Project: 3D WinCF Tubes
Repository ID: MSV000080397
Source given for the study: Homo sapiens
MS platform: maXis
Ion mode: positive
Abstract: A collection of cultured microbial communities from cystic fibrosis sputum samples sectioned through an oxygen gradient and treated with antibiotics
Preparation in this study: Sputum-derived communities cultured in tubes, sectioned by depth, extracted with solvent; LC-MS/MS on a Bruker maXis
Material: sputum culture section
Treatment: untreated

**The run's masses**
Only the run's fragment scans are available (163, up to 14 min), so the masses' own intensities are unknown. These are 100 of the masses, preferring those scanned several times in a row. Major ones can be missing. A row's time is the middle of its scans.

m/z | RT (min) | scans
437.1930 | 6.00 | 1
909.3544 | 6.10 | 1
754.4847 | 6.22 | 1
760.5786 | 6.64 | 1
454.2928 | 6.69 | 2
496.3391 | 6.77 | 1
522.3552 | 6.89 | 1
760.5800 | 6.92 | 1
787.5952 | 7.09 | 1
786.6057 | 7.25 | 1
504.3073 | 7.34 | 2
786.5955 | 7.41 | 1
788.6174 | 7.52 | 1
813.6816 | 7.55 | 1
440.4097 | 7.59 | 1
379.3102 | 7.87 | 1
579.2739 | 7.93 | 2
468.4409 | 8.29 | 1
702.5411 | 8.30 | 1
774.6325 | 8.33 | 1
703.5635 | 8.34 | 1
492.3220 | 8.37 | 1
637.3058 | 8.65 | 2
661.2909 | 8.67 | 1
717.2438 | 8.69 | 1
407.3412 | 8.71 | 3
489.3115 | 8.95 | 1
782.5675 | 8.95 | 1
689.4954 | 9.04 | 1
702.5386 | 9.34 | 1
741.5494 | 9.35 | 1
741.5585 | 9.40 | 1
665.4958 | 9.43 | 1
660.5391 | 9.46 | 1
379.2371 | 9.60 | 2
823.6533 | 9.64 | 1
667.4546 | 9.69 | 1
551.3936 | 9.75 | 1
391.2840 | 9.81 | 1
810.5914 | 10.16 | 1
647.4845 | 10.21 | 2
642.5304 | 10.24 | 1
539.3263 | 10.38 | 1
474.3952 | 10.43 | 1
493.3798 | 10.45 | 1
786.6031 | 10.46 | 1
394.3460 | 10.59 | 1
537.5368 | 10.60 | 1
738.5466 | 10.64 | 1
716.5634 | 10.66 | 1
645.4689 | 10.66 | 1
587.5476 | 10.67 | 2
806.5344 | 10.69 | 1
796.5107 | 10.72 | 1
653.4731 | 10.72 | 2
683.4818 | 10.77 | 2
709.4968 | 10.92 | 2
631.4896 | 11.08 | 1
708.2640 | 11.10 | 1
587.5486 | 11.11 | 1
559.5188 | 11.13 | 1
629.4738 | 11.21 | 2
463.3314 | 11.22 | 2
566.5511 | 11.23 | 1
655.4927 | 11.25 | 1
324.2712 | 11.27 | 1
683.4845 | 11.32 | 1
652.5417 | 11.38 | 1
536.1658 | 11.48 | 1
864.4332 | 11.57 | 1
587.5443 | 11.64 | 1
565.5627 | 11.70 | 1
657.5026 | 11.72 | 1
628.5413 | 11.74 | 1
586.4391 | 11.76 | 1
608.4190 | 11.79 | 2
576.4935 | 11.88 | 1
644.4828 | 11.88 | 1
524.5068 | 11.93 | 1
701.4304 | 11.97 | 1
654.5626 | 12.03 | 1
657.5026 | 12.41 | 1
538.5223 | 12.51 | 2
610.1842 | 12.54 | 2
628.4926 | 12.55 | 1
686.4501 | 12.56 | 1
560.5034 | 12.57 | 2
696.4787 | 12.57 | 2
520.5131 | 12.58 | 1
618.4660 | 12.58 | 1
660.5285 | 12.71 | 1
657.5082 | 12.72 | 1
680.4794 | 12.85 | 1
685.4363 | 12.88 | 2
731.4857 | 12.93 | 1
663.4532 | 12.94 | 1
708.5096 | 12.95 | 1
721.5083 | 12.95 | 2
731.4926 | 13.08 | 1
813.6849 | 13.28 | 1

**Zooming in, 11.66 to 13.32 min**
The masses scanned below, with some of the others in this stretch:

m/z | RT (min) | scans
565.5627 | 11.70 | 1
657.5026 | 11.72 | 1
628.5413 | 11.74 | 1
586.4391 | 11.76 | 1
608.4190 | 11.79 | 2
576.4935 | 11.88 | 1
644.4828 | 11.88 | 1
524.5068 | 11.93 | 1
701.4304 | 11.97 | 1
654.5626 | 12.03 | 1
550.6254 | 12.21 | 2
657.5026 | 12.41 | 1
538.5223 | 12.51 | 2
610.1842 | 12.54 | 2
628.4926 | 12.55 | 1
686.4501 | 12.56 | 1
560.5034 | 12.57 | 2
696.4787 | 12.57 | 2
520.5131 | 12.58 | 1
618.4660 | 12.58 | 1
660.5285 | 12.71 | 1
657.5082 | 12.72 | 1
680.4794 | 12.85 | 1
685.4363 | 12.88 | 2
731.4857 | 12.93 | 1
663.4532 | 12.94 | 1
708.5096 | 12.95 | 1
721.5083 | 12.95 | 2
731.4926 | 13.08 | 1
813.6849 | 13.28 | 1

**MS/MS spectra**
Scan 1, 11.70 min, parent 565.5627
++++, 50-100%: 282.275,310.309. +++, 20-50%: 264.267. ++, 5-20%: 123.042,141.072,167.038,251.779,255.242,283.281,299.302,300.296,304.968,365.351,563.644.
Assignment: Composition C36H73N2O2+; not identified further. A better scan would help confirm this. Some main peaks are unassigned, so the spectrum may be mixed.

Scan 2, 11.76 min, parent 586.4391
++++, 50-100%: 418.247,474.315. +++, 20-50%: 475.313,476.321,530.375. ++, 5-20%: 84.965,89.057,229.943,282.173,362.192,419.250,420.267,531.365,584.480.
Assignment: Tentative composition C38H56N3O2+. A better scan would help confirm this.

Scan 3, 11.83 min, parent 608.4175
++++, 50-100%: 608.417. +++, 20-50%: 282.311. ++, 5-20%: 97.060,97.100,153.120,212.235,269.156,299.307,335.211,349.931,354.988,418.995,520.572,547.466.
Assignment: Tentative composition C38H55N3NaO2+. Another ion of the same compound would help confirm this.

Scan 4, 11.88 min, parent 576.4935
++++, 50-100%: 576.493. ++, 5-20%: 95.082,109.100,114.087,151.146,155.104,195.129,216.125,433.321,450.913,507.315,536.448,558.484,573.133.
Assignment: Composition C34H67NNaO4+; not identified further. Another ion of the same compound would help confirm this.

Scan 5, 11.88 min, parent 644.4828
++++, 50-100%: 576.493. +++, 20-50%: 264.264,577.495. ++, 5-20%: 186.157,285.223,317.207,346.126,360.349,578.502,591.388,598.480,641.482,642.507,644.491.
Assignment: No formula scored well. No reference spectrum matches.

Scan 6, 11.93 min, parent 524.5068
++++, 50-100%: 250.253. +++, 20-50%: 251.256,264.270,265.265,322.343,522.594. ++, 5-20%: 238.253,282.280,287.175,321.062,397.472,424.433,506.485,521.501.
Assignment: Tentative composition C33H66NO3+. A better scan would help confirm this. Some main peaks are unassigned, so the spectrum may be mixed.

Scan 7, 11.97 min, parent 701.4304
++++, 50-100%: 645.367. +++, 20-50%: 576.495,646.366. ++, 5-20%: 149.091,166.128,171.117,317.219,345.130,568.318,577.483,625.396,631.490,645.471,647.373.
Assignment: Mass differences fit C4H8 to 645.367. Small ions: 171.117 C13H15+, 149.091 C5H13N2O3+. No formula scored well. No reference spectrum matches.

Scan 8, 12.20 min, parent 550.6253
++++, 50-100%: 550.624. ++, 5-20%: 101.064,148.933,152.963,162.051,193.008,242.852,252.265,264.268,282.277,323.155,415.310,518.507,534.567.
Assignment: Tentative composition C38H80N+. A better scan would help confirm this.

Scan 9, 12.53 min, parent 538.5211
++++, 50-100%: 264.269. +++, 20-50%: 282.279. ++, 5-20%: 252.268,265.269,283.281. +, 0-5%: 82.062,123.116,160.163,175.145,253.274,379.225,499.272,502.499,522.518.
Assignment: [M+H]+ of Cer 18:1;O2/16:0, C34H67NO3 (rule-based lipid annotation). Double-bond positions are not determined.
Assigned peaks:
- 252.268 C17H34N+
- 264.269 C18H34N+
- 282.279 C18H36NO+

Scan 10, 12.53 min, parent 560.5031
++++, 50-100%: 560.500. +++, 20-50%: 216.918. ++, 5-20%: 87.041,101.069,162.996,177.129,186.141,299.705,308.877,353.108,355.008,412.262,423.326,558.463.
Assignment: Appears at about the same time as scan 9, and the two masses fit one molecule, C34H67NO3, as [M+H]+ there and [M+Na]+ here. So this ion is probably C34H67NNaO3+.

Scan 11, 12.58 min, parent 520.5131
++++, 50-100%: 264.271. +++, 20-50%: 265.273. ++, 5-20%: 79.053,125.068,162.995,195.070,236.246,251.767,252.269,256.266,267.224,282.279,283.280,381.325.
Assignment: Appears at about the same time as scan 9, and together they fit one molecule, C34H67NO3, as [M+H]+ there and [M+H-H2O]+ here. The ion is then C34H66NO2+.

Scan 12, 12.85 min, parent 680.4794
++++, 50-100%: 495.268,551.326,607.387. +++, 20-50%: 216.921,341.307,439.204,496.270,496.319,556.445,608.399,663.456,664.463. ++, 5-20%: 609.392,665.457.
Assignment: Tentative composition C42H67NO4P+. Estimated probability 0.58.
Assigned peaks:
- 439.204 C26H32O4P+
- 495.268 C30H40O4P+
- 551.326 C34H48O4P+
- 607.387 C38H56O4P+ (C4H11N lost)
- 663.456 C42H64O4P+ (NH3 lost)

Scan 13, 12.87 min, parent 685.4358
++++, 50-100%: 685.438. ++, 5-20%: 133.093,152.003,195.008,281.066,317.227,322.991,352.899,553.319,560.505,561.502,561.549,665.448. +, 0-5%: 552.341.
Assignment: Composition C42H63NaO4P+; not identified further. Another ion of the same compound would help confirm this.

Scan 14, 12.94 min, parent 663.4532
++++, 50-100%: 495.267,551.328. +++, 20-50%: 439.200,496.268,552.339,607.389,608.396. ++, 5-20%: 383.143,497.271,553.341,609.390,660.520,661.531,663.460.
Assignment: Likely Tris(2,4-di-tert-butylphenyl)phosphate, CC(C)(C)c1ccc(OP(=O)(Oc2ccc(C(C)(C)C)cc2C(C)(C)C)Oc2ccc(C(C)(C)C)cc2C(C)(C)C)c(C(C)(C)C)c1 (C42H63O4P, [M+H]+). Estimated probability 0.77.
Assigned peaks:
- 439.200 C26H32O4P+
- 495.267 C30H40O4P+
- 551.328 C34H48O4P+
- 607.389 C38H56O4P+ (C4H8 lost)
Candidates for C42H63O4P [M+H]+, with the chance of each:
- 0.77 Tris(2,4-di-tert-butylphenyl)phosphate, CC(C)(C)c1ccc(OP(=O)(Oc2ccc(C(C)(C)C)cc2C(C)(C)C)Oc2ccc(C(C)(C)C)cc2C(C)(C)C)c(C(C)(C)C)c1
- 0.23 something else

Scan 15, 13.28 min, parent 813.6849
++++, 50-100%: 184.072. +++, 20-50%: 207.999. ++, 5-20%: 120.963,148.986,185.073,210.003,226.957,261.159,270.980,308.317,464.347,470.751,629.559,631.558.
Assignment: Likely the lipid SM 42:2;O2 (C47H93N2O6P, [M+H]+). Estimated probability 0.82.
Assigned peaks:
- 184.072 C5H15NO4P+
- 207.999 C5H7NO6P+
- 464.347 C24H51NO5P+
- 629.559 C38H78O4P+

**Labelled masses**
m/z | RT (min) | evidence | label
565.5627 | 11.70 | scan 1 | probably C36H73N2O2+ (the spectrum may be mixed)
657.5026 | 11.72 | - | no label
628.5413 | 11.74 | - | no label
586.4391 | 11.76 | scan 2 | tentatively C38H56N3O2+
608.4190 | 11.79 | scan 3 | tentatively C38H55N3NaO2+
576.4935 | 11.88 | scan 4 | probably C34H67NNaO4+
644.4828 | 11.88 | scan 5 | no label
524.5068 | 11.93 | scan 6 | tentatively C33H66NO3+ (the spectrum may be mixed)
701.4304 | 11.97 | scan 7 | no label
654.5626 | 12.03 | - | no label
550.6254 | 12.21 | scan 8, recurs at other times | tentatively C38H80N+ (perhaps background, or a peak's tail)
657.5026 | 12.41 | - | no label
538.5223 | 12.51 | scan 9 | Cer 18:1;O2/16:0, C34H67NO3 [M+H]+
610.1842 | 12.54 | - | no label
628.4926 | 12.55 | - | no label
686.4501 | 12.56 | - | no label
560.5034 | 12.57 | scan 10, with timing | probably [M+Na]+ of the molecule that gives 538.5223 (Cer 18:1;O2/16:0)
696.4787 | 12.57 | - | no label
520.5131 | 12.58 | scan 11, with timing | probably [M+H-H2O]+ of the molecule that gives 538.5223 (Cer 18:1;O2/16:0)
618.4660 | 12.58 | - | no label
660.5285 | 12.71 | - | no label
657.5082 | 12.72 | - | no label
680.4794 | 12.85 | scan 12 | tentatively C42H67NO4P+
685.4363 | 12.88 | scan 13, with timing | probably [M+Na]+ of the molecule that gives 663.4532 (likely Tris(2,4-di-tert-butylphenyl)phosphate), usually a lab contaminant
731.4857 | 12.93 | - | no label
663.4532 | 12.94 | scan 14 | likely Tris(2,4-di-tert-butylphenyl)phosphate, C42H63O4P [M+H]+, usually a lab contaminant
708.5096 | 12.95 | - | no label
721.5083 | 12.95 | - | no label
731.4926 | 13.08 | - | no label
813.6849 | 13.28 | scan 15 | likely SM 42:2;O2, C47H93N2O6P [M+H]+

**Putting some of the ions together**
- At 12.51 min, 3 masses probably come from one molecule, Cer 18:1;O2/16:0 (C34H67NO3): 538.5223 [M+H]+, 560.5034 [M+Na]+ and 520.5131 [M+H-H2O]+.
- At 12.94 min, 2 masses probably come from one molecule, likely Tris(2,4-di-tert-butylphenyl)phosphate (C42H63O4P), usually a lab contaminant: 663.4532 [M+H]+ and 685.4363 [M+Na]+.